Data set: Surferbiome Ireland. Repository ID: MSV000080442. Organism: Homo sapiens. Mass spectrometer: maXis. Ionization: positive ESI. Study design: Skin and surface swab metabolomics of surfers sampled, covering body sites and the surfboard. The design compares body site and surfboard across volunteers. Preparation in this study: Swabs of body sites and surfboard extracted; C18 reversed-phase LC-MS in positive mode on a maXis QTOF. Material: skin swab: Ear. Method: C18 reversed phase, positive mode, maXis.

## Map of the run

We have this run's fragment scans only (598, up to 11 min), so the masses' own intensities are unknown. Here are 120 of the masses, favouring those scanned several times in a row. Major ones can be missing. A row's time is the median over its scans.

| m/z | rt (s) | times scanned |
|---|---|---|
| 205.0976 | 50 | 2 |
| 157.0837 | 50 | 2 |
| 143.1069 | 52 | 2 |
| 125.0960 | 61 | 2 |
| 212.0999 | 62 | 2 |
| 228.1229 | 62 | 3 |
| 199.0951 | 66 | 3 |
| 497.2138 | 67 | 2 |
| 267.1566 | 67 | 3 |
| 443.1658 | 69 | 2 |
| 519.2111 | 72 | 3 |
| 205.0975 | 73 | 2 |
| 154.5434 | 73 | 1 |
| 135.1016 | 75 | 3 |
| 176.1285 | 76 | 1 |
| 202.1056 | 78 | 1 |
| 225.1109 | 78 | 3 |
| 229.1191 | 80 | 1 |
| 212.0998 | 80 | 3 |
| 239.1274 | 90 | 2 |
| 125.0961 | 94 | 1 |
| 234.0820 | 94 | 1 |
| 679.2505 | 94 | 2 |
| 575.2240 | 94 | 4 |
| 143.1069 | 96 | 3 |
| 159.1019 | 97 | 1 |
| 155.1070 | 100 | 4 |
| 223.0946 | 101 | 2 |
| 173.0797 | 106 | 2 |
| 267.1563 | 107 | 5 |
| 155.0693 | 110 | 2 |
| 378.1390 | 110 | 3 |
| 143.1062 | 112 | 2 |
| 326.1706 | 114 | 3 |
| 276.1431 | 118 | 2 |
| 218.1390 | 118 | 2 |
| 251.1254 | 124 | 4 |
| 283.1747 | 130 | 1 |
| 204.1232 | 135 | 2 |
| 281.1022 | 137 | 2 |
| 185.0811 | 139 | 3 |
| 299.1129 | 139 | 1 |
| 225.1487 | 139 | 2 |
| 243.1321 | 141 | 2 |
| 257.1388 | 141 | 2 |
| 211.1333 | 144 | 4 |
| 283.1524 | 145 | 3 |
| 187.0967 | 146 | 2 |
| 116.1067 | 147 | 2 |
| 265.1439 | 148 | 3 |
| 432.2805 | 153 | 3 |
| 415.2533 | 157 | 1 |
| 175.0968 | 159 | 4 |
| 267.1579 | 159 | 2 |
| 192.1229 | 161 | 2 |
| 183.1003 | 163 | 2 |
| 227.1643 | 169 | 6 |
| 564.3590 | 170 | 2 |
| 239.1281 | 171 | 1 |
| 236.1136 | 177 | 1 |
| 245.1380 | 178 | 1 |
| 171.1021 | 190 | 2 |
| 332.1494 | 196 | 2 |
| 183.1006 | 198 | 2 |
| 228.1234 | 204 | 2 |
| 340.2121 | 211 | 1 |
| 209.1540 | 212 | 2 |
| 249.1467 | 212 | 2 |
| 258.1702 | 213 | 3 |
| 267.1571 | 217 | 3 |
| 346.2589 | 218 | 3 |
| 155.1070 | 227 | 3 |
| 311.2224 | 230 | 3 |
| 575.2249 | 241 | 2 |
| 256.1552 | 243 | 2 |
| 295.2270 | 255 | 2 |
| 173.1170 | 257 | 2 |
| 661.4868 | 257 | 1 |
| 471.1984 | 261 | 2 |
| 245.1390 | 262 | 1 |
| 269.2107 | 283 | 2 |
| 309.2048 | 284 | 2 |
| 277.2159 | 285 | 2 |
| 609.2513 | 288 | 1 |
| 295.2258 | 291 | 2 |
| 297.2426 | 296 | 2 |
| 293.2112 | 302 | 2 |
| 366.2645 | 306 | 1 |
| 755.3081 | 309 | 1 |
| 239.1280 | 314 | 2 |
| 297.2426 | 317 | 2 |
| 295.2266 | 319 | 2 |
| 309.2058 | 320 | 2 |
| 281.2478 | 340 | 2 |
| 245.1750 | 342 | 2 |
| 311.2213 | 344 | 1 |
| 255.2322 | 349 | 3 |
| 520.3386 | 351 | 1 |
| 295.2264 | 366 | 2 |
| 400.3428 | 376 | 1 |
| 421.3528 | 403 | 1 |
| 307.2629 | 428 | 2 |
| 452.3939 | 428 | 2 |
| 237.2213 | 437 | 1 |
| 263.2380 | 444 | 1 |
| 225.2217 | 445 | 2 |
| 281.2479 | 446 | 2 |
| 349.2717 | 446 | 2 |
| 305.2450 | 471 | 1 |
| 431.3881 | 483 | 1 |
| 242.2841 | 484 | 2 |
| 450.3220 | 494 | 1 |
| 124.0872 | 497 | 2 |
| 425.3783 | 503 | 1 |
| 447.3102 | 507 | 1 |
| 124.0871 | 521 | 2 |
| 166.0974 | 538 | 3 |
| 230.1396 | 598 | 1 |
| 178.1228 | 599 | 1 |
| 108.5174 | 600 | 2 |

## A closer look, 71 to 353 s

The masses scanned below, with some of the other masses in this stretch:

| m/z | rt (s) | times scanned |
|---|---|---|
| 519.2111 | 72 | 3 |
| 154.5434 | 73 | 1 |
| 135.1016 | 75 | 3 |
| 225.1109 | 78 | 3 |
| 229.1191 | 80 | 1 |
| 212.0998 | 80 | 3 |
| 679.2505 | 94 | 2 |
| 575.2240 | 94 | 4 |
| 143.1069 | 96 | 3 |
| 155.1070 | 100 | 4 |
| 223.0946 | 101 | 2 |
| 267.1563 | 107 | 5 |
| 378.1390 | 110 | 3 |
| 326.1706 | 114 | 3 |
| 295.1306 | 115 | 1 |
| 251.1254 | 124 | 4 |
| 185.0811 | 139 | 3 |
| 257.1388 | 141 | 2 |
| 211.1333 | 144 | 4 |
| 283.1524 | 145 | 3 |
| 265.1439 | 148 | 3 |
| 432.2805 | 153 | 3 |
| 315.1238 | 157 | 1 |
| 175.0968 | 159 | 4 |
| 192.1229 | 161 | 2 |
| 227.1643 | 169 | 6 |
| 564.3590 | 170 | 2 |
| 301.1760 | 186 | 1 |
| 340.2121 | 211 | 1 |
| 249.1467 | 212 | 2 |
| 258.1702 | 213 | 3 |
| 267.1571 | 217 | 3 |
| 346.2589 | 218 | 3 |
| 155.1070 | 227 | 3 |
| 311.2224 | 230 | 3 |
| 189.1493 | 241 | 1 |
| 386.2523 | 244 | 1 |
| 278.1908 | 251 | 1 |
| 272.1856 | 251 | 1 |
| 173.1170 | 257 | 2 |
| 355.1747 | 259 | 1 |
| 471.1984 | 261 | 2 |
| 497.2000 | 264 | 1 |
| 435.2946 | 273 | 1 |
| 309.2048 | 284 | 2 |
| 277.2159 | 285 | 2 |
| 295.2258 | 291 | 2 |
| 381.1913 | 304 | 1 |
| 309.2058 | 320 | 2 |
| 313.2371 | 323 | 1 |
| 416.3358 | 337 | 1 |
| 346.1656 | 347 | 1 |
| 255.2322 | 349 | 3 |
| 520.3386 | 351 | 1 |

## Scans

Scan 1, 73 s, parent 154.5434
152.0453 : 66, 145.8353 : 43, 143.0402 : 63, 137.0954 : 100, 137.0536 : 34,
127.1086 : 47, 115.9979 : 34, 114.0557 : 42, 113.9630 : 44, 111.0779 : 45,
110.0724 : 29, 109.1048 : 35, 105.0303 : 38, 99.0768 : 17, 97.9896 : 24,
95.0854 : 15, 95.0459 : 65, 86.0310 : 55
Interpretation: No confident match or formula.

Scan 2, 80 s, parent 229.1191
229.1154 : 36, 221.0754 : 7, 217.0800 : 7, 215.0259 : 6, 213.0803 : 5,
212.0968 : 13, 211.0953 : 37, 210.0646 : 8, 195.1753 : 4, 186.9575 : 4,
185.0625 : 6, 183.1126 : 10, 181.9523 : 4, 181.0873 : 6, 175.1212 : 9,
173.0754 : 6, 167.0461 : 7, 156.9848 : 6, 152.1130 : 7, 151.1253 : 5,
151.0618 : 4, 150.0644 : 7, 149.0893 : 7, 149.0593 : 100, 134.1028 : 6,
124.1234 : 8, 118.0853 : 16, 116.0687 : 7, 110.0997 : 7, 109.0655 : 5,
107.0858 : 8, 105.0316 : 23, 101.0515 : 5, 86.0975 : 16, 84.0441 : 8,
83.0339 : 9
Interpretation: Ion formula probably C10H17N2O4+. A better scan would help confirm this.
Peaks: 84.0441: C4H6NO+ loss of C6H11NO3; 107.0858: C8H11+ loss of C2H6N2O4; 109.0655: C7H9O+ loss of C3H8N2O3; 118.0853: C5H12NO2+ loss of C5H5NO2; 149.0593: C9H9O2+; 167.0461: C7H7N2O3+; 183.1126: C9H15N2O2+ loss of CH2O2

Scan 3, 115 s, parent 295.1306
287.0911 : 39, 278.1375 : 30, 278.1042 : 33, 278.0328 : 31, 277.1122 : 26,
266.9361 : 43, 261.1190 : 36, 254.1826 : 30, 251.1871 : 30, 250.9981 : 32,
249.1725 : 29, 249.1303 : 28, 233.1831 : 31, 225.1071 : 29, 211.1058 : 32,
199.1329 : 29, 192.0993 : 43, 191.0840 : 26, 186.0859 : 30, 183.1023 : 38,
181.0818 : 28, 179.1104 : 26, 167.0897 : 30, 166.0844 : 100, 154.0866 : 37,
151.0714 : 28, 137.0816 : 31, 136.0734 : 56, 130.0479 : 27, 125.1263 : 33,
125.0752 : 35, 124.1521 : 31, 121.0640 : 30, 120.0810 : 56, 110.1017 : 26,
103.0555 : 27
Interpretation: Ion formula probably C14H19N2O5+.

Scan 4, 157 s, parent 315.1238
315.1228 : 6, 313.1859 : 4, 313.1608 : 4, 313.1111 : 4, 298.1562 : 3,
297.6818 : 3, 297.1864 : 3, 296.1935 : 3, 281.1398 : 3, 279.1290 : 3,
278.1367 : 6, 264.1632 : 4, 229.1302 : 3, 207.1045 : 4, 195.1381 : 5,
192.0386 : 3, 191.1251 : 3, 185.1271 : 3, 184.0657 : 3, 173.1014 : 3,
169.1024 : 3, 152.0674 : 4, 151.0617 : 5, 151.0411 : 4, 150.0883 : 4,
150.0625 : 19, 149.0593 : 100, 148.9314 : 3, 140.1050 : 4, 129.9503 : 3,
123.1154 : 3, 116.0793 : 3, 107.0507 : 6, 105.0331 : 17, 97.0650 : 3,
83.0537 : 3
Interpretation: Likely formula C18H18O5 ([M+H]+, ion C18H19O5+).
Ranked candidates for C18H18O5 [M+H]+: Diethylene glycol dibenzoate, O=C(OCCOCCOC(=O)c1ccccc1)c1ccccc1: 21%; something else: 79%
Peaks: 105.0331: C7H5O+; 149.0593: C9H9O2+ loss of C9H10O3; 315.1228: C18H19O5+ (precursor)

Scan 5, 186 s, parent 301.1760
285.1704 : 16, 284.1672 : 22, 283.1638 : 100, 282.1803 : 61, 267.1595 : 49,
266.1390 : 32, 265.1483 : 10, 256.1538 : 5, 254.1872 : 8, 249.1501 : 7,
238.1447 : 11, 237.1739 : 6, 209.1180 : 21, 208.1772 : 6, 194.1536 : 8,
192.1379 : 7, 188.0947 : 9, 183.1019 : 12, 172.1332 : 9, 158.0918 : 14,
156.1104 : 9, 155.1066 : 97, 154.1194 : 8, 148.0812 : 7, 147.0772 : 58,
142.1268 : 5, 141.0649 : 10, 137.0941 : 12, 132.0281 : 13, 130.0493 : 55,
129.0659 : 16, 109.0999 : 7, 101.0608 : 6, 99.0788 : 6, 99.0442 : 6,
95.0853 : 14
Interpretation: Likely formula C14H24N2O5 ([M+H]+, ion C14H25N2O5+). Likely class: Carboxylic acids and derivatives.
Peaks: 95.0853: C7H11+; 99.0442: C5H7O2+; 129.0659: C5H9N2O2+ loss of C9H16O3; 130.0493: C5H8NO3+ loss of C9H17NO2; 132.0281: C4H6NO4+ loss of C10H19NO; 141.0649: C6H9N2O2+ loss of C8H16O3; 147.0772: C5H11N2O3+ loss of C9H14O2; 155.1066: C9H15O2+ loss of C5H10N2O3; 172.1332: C9H18NO2+ loss of C5H7NO3; 183.1019: C10H15O3+ loss of C4H10N2O2; 192.1379: C12H18NO+ loss of C2H7NO4; 194.1536: C12H20NO+ loss of C2H5NO4; 209.1180: C12H17O3+ loss of C2H8N2O2; 238.1447: C13H20NO3+ loss of CH5NO2; 256.1538: C13H22NO4+ loss of CH3NO; 266.1390: C14H20NO4+ loss of H2O + NH3; 283.1638: C14H23N2O4+ loss of H2O

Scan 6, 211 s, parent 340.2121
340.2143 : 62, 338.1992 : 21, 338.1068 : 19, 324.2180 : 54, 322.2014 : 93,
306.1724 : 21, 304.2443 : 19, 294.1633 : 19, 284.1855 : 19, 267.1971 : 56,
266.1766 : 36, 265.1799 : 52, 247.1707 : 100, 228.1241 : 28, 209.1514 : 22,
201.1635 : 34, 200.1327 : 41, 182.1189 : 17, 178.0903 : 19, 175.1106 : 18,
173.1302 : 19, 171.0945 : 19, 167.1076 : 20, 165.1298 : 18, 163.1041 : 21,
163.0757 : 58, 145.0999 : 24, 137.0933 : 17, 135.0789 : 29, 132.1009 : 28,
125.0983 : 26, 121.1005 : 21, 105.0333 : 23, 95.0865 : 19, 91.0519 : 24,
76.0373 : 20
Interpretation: Ion formula C18H30NO5+; adduct and structure open.
Peaks: 95.0865: C7H11+; 105.0333: C7H5O+; 121.1005: C9H13+; 132.1009: C6H14NO2+; 163.0757: C10H11O2+ loss of C8H19NO3; 167.1076: C10H15O2+ loss of C8H15NO3; 201.1635: C15H21+ loss of C3H9NO5; 228.1241: C11H18NO4+ loss of C7H12O; 247.1707: C16H23O2+ loss of C2H7NO3; 265.1799: C16H25O3+ loss of C2H5NO2; 266.1766: C15H24NO3+ loss of C3H6O2; 267.1971: C16H27O3+ loss of C2H3NO2; 284.1855: C15H26NO4+ loss of C3H4O; 322.2014: C18H28NO4+ loss of H2O; 340.2143: C18H30NO5+ (precursor)

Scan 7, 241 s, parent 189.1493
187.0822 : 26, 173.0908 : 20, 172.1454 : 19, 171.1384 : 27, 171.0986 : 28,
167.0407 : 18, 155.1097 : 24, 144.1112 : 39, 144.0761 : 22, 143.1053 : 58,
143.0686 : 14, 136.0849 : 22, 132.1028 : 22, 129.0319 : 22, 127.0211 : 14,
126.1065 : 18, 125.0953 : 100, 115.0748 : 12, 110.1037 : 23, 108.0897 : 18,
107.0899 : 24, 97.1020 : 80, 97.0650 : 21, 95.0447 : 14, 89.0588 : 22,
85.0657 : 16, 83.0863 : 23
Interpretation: Likely formula C10H20O3 ([M+H]+, ion C10H21O3+).

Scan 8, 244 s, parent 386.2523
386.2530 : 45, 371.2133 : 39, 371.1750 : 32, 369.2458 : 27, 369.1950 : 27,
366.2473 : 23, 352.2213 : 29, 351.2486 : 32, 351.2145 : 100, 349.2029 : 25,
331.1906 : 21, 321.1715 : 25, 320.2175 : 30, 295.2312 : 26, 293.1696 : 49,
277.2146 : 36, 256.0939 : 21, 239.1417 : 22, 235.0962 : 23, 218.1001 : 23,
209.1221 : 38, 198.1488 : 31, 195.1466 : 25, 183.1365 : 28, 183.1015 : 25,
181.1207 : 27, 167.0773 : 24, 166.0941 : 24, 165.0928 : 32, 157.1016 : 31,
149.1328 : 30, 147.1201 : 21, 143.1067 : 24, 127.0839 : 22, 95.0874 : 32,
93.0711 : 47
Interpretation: Precursor loses H2O + NH3 to 351.2145. By mass alone: 157.1016 C12H13+, 149.1328 C11H17+.

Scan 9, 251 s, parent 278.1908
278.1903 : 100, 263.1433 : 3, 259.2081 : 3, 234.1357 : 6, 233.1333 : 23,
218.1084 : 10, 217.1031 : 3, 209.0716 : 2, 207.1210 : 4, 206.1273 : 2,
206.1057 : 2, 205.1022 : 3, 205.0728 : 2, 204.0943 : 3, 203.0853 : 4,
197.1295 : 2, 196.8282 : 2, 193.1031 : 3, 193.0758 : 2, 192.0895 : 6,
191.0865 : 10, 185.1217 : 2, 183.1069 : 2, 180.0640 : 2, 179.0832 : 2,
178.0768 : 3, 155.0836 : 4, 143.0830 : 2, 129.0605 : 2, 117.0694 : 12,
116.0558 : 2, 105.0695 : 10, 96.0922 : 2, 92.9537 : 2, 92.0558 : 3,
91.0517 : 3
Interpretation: Ion formula C20H24N+; adduct and structure open.
Peaks: 105.0695: C8H9+ loss of C12H15N; 117.0694: C9H9+ loss of C11H15N; 178.0768: C14H10+•; 191.0865: C15H11+ loss of C5H13N; 204.0943: C16H12+•; 205.1022: C16H13+ loss of C4H11N; 218.1084: C17H14+•; 233.1333: C18H17+ loss of C2H7N; 278.1903: C20H24N+ (precursor)

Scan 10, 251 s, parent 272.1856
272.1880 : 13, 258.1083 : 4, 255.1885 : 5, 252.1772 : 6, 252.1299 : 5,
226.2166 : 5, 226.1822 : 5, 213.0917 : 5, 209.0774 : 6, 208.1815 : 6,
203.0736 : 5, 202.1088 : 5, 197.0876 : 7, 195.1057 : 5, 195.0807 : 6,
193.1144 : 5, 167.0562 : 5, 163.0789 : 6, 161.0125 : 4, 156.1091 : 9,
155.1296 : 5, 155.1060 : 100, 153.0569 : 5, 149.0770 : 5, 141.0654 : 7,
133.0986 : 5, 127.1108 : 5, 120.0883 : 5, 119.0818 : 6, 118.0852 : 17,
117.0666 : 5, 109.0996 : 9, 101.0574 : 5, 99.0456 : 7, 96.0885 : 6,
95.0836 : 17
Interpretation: Ion formula C14H26NO4+; adduct and structure open. Likely class: Carboxylic acids and derivatives.
Peaks: 127.1108: C8H15O+ loss of C6H11NO3; 155.1060: C9H15O2+ loss of C5H11NO2; 272.1880: C14H26NO4+ (precursor)

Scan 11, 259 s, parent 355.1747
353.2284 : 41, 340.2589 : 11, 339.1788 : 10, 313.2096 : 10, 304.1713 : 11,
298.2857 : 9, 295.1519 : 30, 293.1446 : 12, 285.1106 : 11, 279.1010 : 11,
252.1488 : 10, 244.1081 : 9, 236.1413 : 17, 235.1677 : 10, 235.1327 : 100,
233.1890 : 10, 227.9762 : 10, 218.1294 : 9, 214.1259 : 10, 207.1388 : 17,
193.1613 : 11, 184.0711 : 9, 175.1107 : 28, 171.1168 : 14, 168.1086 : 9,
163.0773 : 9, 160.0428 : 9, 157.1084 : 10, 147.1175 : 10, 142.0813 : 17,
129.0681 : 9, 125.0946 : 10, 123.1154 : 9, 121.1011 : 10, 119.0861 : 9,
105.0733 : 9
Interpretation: Precursor loses C2H4O2 to 295.1519, C6H12O6 to 175.1107. By mass alone: 171.1168 C13H15+, 147.1175 C11H15+, 121.1011 C9H13+, 119.0861 C9H11+.

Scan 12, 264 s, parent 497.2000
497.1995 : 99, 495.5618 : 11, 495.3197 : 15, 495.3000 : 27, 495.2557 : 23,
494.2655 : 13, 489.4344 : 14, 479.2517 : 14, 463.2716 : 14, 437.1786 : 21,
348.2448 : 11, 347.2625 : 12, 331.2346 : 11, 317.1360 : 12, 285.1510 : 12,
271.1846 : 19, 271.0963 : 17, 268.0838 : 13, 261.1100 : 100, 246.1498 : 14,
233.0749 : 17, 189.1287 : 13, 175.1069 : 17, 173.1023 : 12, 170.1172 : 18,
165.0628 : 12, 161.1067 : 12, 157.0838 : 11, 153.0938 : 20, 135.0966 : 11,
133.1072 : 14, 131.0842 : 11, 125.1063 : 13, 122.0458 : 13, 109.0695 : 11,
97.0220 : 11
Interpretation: Precursor loses C2H4O2 to 437.1786, C6H12O6 to 317.1360. By mass alone: 173.1023 C6H13N4O2+, 161.1067 C10H13N2+.

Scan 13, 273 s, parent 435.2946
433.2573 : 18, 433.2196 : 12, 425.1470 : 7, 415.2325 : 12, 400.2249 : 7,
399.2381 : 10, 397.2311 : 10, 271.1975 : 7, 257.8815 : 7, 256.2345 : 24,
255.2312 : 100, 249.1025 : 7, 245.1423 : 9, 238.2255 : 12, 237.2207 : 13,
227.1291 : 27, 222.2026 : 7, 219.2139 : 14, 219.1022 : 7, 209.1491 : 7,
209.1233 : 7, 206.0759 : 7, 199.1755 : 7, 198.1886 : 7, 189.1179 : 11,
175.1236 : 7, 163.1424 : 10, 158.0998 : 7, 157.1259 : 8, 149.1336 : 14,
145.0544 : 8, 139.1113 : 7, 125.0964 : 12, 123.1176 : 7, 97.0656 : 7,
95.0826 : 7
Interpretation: Precursor loses C6H12O6 to 255.2312. By mass alone: 125.0964 C8H13O+, 123.1176 C9H15+, 97.0656 C6H9O+.

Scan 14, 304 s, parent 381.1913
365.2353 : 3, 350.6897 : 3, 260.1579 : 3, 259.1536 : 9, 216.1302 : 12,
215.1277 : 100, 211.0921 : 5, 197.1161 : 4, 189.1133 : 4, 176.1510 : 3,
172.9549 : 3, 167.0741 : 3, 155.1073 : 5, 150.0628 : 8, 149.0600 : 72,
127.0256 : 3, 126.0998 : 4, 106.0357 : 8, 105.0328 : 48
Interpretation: Likely formula C20H28O7 ([M+H]+, ion C20H29O7+). Likely class: Benzene and substituted derivatives.
Ranked candidates for C20H28O7 [M+H]+: O=C(O)CCCCCCCC(=O)OCCOCCOC(=O)c1ccccc1 (in silico): 20%; something else: 80%
Peaks: 105.0328: C7H5O+; 149.0600: C9H9O2+; 155.1073: C9H15O2+; 197.1161: C11H17O3+ loss of C9H12O4; 215.1277: C11H19O4+ loss of C9H10O3; 259.1536: C13H23O5+ loss of C7H6O2

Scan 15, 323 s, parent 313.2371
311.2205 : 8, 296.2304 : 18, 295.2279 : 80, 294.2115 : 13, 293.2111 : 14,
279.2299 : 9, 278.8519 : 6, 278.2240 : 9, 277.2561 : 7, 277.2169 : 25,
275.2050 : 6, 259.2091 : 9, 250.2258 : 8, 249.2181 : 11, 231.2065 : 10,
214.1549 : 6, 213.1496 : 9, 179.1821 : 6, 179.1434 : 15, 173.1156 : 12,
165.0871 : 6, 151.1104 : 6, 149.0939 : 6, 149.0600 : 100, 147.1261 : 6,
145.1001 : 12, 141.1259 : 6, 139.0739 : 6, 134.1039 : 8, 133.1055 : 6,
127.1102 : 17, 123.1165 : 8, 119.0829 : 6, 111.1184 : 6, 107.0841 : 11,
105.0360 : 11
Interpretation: Ion formula C18H33O4+; adduct and structure open.
Peaks: 123.1165: C9H15+ loss of C9H18O4; 149.0600: C9H9O2+; 179.1434: C12H19O+ loss of C6H14O3; 213.1496: C12H21O3+ loss of C6H12O; 277.2169: C18H29O2+ loss of 2 H2O; 295.2279: C18H31O3+ loss of H2O

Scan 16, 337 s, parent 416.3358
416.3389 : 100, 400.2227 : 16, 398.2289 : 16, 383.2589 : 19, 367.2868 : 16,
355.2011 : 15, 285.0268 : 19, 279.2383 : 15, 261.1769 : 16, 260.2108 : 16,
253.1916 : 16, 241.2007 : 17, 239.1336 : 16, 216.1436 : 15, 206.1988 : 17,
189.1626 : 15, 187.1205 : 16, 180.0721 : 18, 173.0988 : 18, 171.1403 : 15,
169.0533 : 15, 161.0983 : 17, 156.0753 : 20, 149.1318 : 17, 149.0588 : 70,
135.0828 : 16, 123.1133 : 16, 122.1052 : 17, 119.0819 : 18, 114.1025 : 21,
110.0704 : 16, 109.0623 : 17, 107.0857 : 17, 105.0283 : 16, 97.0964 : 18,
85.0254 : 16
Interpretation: By mass alone: 149.1318 C11H17+, 107.0857 C8H11+.

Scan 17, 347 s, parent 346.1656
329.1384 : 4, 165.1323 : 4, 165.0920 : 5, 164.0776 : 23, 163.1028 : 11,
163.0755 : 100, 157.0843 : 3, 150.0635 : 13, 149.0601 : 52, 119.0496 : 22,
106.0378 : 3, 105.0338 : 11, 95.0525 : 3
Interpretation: Likely formula C19H20O5 ([M+NH4]+, ion C19H24NO5+).
Ranked candidates for C19H20O5 [M+NH4]+: 2-(2-benzoyloxyethoxy)ethyl 4-methylbenzoate, Cc1ccc(C(=O)OCCOCCOC(=O)c2ccccc2)cc1: 40%; something else: 60%
Peaks: 105.0338: C7H5O+; 119.0496: C8H7O+; 149.0601: C9H9O2+ loss of C10H15NO3; 163.0755: C10H11O2+ loss of C9H13NO3; 165.0920: C10H13O2+ loss of C9H11NO3

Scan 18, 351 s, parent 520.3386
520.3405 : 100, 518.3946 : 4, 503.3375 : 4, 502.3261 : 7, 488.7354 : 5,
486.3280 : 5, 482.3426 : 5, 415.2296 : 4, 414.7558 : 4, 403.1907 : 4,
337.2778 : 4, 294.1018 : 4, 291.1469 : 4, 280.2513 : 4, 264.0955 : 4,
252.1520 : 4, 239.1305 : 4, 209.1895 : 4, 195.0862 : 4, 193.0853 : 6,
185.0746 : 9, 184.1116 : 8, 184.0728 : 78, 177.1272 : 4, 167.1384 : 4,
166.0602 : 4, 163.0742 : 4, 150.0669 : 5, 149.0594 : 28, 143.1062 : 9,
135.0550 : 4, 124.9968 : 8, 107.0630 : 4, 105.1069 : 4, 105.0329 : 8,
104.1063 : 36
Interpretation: lysophosphatidylcholine; LPC 18:2; C26H50NO7P; [M+H]+. Double-bond position and branching are not determined.
Peaks: 104.1063: C5H14NO+; 105.0329: C7H5O+; 143.1062: C8H15O2+; 149.0594: C9H9O2+; 177.1272: C12H17O+; 184.0728: C5H15NO4P+; 184.1116: C13H14N+; 193.0853: C11H13O3+; 209.1895: C14H25O+; 502.3261: C26H49NO6P+ loss of H2O; 520.3405: C26H51NO7P+ (precursor)

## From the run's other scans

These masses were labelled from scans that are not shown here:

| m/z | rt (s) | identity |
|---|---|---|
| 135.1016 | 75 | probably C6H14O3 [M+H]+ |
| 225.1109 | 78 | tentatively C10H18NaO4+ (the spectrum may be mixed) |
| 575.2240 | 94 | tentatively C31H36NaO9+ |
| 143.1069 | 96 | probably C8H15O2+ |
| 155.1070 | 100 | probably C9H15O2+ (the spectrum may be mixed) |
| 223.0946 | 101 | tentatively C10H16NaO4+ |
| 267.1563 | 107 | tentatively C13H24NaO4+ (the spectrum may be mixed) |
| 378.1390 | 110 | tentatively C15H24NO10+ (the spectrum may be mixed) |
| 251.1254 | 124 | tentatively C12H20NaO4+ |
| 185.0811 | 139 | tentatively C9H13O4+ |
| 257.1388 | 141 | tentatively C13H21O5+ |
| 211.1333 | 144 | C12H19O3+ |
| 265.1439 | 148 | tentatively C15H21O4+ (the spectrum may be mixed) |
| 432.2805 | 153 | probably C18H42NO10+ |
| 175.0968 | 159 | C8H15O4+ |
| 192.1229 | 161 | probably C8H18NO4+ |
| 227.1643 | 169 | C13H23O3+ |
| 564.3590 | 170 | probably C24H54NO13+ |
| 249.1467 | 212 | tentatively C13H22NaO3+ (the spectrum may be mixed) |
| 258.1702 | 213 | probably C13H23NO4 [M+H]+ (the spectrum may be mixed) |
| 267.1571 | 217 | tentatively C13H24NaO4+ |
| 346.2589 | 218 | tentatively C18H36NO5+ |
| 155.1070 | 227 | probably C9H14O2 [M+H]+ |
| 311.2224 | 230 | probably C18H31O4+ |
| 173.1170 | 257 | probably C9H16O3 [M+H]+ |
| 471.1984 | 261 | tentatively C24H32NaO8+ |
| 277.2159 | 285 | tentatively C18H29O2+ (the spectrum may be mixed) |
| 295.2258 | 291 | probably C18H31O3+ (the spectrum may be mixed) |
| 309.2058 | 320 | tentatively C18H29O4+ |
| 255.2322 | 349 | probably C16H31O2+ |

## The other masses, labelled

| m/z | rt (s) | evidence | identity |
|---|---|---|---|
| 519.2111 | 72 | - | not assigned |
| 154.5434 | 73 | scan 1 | not assigned |
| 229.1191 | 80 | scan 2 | tentatively C10H17N2O4+ |
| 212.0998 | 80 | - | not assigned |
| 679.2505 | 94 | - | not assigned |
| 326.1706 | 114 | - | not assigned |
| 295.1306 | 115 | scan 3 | tentatively C14H19N2O5+ |
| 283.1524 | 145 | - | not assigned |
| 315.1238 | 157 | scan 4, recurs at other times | probably C18H18O5 [M+H]+ (perhaps background, or a peak's tail) |
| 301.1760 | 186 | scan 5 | probably C14H24N2O5 [M+H]+ |
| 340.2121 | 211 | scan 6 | C18H30NO5+ |
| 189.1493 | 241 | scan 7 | probably C10H20O3 [M+H]+ |
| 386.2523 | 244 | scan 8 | not assigned |
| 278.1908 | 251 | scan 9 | C20H24N+ |
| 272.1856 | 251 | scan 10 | C14H26NO4+ |
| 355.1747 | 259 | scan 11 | not assigned |
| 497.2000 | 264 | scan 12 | not assigned |
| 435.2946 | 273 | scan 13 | not assigned |
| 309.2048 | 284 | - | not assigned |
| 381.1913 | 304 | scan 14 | probably C20H28O7 [M+H]+ |
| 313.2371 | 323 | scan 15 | C18H33O4+ |
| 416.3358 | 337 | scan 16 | not assigned |
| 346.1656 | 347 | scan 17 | probably C19H20O5 [M+NH4]+ |
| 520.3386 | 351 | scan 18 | LPC 18:2, C26H50NO7P [M+H]+ |